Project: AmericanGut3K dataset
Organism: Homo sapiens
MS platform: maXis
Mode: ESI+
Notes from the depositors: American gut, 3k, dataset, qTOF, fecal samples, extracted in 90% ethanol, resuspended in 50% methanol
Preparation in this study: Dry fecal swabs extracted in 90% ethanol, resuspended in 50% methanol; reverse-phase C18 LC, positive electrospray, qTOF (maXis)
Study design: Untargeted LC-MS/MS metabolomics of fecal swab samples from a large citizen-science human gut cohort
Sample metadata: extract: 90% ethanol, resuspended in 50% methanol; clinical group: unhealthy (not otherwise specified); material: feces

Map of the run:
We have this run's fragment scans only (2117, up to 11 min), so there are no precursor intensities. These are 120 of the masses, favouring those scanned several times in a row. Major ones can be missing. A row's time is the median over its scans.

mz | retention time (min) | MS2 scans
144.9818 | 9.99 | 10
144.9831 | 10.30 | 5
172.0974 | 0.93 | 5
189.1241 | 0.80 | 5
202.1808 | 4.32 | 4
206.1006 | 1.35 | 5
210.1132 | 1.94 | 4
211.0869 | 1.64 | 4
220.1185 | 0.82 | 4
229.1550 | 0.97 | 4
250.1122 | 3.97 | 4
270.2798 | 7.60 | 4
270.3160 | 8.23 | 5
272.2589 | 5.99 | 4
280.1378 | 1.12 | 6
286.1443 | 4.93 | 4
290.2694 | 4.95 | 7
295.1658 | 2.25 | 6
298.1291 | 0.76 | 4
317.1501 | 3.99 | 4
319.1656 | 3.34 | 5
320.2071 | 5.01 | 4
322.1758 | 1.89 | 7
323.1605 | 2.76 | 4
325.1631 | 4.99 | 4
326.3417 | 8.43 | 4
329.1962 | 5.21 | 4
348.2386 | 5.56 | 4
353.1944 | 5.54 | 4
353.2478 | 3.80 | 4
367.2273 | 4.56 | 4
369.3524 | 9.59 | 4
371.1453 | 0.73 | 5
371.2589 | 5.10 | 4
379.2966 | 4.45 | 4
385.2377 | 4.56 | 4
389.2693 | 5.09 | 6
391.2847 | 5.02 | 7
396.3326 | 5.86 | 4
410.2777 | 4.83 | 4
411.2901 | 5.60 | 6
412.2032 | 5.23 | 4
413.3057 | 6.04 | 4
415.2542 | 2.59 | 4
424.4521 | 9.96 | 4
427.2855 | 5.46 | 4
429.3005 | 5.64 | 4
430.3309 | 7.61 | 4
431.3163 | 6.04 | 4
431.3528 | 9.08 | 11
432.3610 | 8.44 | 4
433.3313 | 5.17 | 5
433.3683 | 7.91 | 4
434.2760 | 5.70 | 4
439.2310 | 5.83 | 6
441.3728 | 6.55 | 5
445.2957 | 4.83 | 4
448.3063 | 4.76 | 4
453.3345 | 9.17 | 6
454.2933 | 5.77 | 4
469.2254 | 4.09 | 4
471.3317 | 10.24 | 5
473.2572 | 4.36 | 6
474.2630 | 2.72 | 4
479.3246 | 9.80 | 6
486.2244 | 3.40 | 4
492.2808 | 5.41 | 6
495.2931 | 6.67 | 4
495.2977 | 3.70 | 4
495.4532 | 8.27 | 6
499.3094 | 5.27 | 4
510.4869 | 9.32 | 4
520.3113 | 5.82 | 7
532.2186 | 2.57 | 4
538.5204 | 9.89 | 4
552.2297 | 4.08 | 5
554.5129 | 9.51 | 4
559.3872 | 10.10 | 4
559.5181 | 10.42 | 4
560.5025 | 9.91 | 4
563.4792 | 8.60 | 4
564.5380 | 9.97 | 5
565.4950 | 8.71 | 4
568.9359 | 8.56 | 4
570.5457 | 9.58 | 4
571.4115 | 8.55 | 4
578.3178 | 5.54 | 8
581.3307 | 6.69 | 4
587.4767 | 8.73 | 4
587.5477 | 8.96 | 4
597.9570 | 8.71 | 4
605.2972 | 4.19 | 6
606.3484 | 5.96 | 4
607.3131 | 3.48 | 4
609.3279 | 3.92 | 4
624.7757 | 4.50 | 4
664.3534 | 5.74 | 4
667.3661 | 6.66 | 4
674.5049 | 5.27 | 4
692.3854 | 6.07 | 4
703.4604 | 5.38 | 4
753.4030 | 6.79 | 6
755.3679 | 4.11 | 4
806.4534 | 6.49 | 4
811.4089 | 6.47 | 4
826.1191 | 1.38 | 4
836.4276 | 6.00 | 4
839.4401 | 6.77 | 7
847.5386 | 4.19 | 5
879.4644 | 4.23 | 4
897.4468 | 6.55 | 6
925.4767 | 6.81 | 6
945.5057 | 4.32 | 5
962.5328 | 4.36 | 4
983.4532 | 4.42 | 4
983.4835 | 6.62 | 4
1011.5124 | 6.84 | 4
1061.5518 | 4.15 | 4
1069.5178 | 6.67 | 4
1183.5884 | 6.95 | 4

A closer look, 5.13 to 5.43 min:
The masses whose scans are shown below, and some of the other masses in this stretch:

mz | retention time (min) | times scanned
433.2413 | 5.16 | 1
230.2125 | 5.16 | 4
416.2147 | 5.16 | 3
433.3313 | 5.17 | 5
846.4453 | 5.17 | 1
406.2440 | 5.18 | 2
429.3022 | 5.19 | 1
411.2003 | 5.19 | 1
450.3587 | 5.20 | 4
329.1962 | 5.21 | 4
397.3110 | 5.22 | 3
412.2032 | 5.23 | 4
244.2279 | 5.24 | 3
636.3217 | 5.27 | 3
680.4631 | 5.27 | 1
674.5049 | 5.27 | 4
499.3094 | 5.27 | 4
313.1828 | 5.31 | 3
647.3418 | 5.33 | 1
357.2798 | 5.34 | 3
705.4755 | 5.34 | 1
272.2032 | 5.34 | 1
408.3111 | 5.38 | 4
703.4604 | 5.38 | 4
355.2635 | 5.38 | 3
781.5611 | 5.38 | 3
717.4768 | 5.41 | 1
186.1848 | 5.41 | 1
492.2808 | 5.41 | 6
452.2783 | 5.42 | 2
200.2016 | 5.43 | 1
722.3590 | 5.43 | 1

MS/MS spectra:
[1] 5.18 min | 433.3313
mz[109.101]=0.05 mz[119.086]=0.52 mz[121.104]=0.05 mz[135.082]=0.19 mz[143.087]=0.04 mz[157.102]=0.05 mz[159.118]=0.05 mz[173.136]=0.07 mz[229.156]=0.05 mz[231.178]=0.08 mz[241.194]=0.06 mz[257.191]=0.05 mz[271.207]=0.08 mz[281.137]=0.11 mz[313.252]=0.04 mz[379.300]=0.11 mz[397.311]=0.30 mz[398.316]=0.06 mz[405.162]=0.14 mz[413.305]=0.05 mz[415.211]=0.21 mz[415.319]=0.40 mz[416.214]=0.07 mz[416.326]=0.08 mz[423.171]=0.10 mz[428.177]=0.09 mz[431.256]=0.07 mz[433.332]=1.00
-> Composition C27H45O4+; not identified further. Class: Steroids and steroid derivatives.
Peaks:
m/z 433.332 precursor
m/z 416.326 C27H44O3+•
m/z 415.319 C27H43O3+ loss of H2O
m/z 397.311 C27H41O2+ loss of 2 H2O
m/z 379.300 C27H39O+ loss of 3 H2O
m/z 313.252 C22H33O+
m/z 271.207 C19H27O+
m/z 257.191 C18H25O+
m/z 241.194 C18H25+
m/z 157.102 C12H13+
m/z 119.086 C9H11+
m/z 109.101 C8H13+

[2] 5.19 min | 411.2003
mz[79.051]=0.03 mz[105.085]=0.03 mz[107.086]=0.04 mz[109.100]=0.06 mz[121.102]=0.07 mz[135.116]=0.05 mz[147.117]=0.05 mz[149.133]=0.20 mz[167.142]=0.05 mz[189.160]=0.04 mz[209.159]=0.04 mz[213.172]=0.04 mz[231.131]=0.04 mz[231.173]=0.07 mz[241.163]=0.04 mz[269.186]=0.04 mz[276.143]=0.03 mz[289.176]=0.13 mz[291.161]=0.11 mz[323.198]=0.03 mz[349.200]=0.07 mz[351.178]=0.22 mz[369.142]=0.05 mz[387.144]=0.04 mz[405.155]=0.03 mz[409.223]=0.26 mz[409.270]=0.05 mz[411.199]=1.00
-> Composition C19H32NaO8+; not identified further. This scan alone may not settle the call.

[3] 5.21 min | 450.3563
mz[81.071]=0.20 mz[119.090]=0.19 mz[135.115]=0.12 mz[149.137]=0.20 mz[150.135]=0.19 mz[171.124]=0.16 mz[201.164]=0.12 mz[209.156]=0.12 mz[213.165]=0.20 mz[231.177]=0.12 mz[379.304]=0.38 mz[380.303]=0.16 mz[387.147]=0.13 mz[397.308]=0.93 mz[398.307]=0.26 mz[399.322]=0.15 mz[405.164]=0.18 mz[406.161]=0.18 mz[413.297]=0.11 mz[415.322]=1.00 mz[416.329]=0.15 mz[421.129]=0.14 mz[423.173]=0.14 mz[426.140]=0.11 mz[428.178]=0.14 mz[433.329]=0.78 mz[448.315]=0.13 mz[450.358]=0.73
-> Composition C27H48NO4+; not identified further. This scan alone may not settle the call.

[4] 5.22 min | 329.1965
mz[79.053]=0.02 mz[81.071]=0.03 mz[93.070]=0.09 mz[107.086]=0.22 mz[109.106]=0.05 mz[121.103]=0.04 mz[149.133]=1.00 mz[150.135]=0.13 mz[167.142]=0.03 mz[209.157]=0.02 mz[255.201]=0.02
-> Ion C17H29O6+, likely [M+H]+ of C17H28O6; structure open. Class: Carboxylic acids and derivatives.
Peaks:
m/z 149.133 C11H17+
m/z 107.086 C8H11+
m/z 93.070 C7H9+

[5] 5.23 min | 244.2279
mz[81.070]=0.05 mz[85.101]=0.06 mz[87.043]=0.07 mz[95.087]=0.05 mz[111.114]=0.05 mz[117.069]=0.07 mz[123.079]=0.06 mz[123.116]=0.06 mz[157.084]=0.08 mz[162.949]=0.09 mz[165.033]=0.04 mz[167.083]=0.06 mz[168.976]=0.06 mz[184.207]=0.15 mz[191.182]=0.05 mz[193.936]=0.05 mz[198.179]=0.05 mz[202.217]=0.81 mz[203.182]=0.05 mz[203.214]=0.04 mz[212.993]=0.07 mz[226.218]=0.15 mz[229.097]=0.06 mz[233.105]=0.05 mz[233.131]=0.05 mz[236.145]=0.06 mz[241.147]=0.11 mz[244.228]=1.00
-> Ion C14H30NO2+, likely [M+H]+ of C14H29NO2; structure open.
Peaks:
m/z 244.228 precursor
m/z 202.217 C12H28NO+ loss of C2H2O
m/z 123.116 C9H15+
m/z 123.079 C8H11O+
m/z 87.043 C4H7O2+
m/z 85.101 C6H13+
m/z 81.070 C6H9+

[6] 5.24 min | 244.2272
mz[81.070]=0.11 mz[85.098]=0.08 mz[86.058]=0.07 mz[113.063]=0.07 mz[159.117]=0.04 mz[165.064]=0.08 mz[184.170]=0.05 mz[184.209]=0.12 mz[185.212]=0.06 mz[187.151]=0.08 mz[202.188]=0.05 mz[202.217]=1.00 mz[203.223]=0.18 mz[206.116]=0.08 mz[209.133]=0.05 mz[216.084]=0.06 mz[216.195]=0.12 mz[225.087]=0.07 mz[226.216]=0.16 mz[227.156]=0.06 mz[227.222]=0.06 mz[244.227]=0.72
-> Ion C14H30NO2+, likely [M+H]+ of C14H29NO2; structure open.
Ranked candidates for C14H29NO2 [M+H]+:
N-(12-hydroxydodecyl)acetamide, CC(=O)NCCCCCCCCCCCCO (0.34)
N-[(11R)-11-hydroxydodecyl]acetamide, CC(=O)NCCCCCCCCCCC(C)O (0.08)
not listed (0.58)
Peaks:
m/z 244.227 precursor
m/z 226.216 C14H28NO+ loss of H2O
m/z 216.195 C12H26NO2+ loss of C2H4
m/z 202.217 C12H28NO+ loss of C2H2O
m/z 184.170 C11H22NO+ loss of C3H8O
m/z 81.070 C6H9+

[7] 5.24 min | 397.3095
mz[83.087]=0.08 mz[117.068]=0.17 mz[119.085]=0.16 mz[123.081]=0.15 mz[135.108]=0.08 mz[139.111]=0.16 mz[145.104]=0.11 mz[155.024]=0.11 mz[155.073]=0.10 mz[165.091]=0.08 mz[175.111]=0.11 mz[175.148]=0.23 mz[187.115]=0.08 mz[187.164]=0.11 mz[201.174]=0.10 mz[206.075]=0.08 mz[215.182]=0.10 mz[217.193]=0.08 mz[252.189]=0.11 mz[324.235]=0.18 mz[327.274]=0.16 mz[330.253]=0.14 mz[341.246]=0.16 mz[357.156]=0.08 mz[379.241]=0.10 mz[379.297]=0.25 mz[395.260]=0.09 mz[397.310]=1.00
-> Best ion formula, uncertain: C27H41O2+.

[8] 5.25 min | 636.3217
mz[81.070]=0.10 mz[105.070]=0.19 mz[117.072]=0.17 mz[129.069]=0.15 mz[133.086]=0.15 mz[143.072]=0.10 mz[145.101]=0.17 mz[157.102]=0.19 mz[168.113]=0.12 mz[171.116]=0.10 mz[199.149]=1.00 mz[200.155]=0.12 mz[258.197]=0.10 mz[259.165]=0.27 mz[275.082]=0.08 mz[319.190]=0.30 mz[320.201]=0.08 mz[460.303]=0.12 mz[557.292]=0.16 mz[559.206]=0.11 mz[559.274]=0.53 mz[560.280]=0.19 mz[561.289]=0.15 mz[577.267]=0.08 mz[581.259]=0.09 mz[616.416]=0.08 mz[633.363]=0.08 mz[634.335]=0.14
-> Precursor loses C2H5NO2 to 561.289. By mass alone: 145.101 C11H13+, 129.069 C10H9+, 105.070 C8H9+, 81.070 C6H9+.

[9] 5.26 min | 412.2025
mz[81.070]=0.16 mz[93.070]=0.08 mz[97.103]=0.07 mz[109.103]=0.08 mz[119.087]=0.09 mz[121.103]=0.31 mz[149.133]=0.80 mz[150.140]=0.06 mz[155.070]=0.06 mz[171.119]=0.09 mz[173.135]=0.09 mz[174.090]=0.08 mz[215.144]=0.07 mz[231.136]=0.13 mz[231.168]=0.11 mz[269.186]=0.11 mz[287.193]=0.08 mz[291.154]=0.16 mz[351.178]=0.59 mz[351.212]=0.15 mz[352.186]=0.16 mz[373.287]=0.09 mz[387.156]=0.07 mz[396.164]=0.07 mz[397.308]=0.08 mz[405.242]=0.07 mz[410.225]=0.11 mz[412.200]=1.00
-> Best ion formula, uncertain: C19H32NaO8+. What was isolated is the M+1 isotope of that ion.

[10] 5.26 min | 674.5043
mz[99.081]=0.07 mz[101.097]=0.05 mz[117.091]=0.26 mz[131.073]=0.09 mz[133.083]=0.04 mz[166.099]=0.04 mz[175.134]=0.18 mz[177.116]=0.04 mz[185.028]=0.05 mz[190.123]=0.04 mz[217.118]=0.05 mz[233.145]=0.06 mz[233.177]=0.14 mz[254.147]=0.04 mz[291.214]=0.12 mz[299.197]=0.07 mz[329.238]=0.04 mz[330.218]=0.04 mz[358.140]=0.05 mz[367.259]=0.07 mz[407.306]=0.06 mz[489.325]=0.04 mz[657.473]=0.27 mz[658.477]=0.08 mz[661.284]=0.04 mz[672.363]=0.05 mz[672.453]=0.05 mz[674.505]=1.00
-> Composition C33H72NO12+; not identified further. This scan alone may not settle the call.

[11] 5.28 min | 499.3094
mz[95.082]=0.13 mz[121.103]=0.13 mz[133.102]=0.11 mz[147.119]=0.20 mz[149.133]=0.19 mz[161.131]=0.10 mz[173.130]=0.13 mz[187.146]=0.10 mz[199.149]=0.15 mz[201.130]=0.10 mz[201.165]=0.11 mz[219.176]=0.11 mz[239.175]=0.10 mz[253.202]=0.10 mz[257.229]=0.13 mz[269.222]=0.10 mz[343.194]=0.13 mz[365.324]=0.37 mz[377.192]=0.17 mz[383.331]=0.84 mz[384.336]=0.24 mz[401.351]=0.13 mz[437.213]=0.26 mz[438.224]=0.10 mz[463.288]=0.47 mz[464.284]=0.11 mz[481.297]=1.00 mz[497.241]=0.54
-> Composition C27H47O6S+; not identified further. Class: Steroids and steroid derivatives.
Peaks:
m/z 481.297 C27H45O5S+ loss of H2O
m/z 463.288 C27H43O4S+ loss of 2 H2O
m/z 383.331 C24H47OS+
m/z 365.324 C24H45S+
m/z 343.194 C18H31O4S+
m/z 257.229 C16H33S+
m/z 201.130 C11H21OS+
m/z 199.149 C15H19+
m/z 161.131 C12H17+
m/z 149.133 C11H17+
m/z 147.119 C8H19S+

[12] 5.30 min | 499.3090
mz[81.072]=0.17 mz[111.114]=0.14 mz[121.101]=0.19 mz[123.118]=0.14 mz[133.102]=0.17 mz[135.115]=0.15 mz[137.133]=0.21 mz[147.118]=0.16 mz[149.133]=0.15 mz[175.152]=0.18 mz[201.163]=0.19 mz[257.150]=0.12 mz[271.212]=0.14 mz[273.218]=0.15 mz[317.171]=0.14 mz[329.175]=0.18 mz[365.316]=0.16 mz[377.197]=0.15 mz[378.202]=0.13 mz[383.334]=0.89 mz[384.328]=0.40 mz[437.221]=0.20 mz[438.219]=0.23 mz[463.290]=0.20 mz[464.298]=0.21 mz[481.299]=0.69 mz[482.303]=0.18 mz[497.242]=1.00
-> Best ion formula, uncertain: C27H47O6S+.

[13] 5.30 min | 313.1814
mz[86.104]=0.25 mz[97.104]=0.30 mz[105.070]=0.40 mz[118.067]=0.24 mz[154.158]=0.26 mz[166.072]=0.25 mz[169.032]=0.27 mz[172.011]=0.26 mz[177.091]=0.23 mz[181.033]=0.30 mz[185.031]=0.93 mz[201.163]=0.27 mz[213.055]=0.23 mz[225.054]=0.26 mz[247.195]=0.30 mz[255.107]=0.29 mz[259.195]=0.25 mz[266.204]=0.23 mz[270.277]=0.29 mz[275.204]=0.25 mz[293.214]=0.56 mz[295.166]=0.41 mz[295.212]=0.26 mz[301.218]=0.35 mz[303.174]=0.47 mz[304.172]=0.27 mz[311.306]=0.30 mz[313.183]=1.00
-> By mass alone: 105.070 C8H9+.

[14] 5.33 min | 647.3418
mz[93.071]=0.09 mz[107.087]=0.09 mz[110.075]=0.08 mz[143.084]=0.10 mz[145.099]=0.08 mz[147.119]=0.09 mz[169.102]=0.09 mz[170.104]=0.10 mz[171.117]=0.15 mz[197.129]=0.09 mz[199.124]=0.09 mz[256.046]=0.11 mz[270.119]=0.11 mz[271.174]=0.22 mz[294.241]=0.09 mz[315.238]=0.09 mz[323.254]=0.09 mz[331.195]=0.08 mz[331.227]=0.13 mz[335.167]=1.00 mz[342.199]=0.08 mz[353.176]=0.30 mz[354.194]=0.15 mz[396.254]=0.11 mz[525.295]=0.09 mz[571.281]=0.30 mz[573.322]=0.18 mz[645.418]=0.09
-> Best ion formula, uncertain: C35H51O11+. This scan alone may not settle the call.
Peaks:
m/z 353.176 C22H25O4+
m/z 335.167 C15H27O8+
m/z 331.227 C21H31O3+
m/z 171.117 C13H15+
m/z 169.102 C13H13+
m/z 93.071 C7H9+

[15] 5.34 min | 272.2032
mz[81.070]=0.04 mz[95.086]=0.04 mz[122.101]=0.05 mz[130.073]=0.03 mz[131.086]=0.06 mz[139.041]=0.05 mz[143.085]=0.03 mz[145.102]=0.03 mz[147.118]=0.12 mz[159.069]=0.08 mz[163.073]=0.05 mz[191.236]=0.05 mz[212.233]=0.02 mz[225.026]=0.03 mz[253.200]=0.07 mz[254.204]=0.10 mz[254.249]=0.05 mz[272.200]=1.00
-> By mass alone: 131.086 C10H11+, 95.086 C7H11+, 81.070 C6H9+.

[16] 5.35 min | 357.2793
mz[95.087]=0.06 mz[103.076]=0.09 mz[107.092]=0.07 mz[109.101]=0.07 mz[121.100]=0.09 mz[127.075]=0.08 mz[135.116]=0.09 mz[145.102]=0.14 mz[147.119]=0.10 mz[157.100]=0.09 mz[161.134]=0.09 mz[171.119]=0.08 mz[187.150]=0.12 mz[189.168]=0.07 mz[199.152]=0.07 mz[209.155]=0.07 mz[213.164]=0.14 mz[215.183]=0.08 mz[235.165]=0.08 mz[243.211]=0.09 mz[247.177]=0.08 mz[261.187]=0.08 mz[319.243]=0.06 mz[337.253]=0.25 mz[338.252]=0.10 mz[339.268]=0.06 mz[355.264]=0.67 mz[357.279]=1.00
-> Composition C24H37O2+; not identified further.

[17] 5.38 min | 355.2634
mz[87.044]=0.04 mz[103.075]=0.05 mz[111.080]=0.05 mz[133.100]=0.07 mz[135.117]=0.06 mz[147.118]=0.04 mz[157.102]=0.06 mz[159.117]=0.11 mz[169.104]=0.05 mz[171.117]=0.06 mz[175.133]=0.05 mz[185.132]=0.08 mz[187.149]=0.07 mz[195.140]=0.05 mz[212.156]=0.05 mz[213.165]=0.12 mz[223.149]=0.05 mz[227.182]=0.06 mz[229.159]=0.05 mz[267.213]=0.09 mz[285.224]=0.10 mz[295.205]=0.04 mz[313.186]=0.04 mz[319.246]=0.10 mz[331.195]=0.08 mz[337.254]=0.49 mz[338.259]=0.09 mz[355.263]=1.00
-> Composition C24H35O2+; not identified further. This scan alone may not settle the call.
Peaks:
m/z 355.263 precursor
m/z 337.254 C24H33O+ loss of H2O
m/z 295.205 C21H27O+ loss of C3H8O
m/z 229.159 C16H21O+
m/z 223.149 C17H19+
m/z 185.132 C14H17+
m/z 171.117 C13H15+
m/z 159.117 C12H15+
m/z 157.102 C12H13+
m/z 135.117 C10H15+
m/z 111.080 C7H11O+
m/z 103.075 C5H11O2+
m/z 87.044 C4H7O2+

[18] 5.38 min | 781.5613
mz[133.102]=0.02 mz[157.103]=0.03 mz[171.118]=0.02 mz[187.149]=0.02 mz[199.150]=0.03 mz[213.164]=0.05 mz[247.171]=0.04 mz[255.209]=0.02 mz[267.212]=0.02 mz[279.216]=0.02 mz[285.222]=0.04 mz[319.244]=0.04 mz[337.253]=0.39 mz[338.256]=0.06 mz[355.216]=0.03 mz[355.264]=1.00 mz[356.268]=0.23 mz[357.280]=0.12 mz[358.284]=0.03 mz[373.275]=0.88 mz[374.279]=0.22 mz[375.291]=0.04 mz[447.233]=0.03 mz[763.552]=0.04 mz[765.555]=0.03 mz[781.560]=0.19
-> Composition C48H77O8+; not identified further. Class: Steroids and steroid derivatives.
Peaks:
m/z 781.560 precursor
m/z 763.552 C48H75O7+ loss of H2O
m/z 373.275 C24H37O3+
m/z 357.280 C24H37O2+
m/z 355.264 C24H35O2+
m/z 337.253 C24H33O+
m/z 285.222 C20H29O+
m/z 213.164 C16H21+

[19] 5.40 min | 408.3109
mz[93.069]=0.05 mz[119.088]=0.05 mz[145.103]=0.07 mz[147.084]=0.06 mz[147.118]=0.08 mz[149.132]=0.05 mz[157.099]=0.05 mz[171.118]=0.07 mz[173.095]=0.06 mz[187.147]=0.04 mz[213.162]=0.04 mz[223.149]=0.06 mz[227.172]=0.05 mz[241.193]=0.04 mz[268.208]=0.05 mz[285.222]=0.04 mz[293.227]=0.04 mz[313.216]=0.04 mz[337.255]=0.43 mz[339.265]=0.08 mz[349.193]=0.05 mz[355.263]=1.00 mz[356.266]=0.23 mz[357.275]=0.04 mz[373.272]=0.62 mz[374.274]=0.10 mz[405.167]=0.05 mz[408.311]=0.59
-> [M+NH4]+ of C24H38O4; a weak lead is 7alpha-hydroxy-3-oxo-5beta-cholan-24-oate, CC(CCC(=O)O)C1CCC2C3C(O)CC4CC(=O)CCC4(C)C3CCC12C or something close to it. Class: Steroids and steroid derivatives. This scan alone may not settle the call.
Peaks:
m/z 408.311 precursor
m/z 373.272 C24H37O3+ loss of H2O + NH3
m/z 355.263 C24H35O2+ loss of 2 H2O + NH3
m/z 313.216 C21H29O2+
m/z 293.227 C22H29+
m/z 173.095 C12H13O+
m/z 149.132 C11H17+
m/z 93.069 C7H9+

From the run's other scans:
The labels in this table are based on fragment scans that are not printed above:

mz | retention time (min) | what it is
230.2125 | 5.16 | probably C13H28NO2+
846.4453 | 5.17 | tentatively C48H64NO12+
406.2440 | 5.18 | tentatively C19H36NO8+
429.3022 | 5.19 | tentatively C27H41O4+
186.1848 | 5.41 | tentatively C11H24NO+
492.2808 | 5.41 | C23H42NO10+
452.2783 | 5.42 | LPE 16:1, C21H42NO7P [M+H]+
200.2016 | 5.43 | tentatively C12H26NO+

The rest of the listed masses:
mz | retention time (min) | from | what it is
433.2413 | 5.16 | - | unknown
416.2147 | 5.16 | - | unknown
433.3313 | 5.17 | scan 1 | C27H45O4+
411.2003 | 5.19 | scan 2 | probably C19H32NaO8+
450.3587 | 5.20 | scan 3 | probably C27H48NO4+
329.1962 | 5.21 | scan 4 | probably C17H28O6 [M+H]+
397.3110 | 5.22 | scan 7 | tentatively C27H41O2+
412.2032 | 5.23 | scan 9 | perhaps an isotope peak of C19H32NaO8+
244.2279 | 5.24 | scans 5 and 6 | probably C14H29NO2 [M+H]+
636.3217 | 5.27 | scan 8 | unknown
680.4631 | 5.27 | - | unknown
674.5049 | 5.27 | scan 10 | probably C33H72NO12+
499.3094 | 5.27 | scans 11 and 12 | C27H47O6S+
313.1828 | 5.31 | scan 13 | unknown
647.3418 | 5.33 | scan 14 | tentatively C35H51O11+
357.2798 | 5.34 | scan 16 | probably C24H37O2+
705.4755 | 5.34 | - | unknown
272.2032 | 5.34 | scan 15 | unknown
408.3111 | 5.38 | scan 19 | tentatively 7alpha-hydroxy-3-oxo-5beta-cholan-24-oate or an isomer, C24H38O4 [M+NH4]+
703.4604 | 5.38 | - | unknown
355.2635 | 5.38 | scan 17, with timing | probably [M+H-2H2O]+ of the molecule that gives 408.3111 (tentatively 7alpha-hydroxy-3-oxo-5beta-cholan-24-oate or an isomer)
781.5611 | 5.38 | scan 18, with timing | probably [2M+H]+ of the molecule that gives 408.3111 (tentatively 7alpha-hydroxy-3-oxo-5beta-cholan-24-oate or an isomer)
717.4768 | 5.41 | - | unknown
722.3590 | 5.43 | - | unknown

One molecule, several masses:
- At 5.38 min, 3 masses probably come from one molecule, tentatively 7alpha-hydroxy-3-oxo-5beta-cholan-24-oate or an isomer (C24H38O4): 408.3111 [M+NH4]+, 355.2635 [M+H-2H2O]+ and 781.5611 [2M+H]+.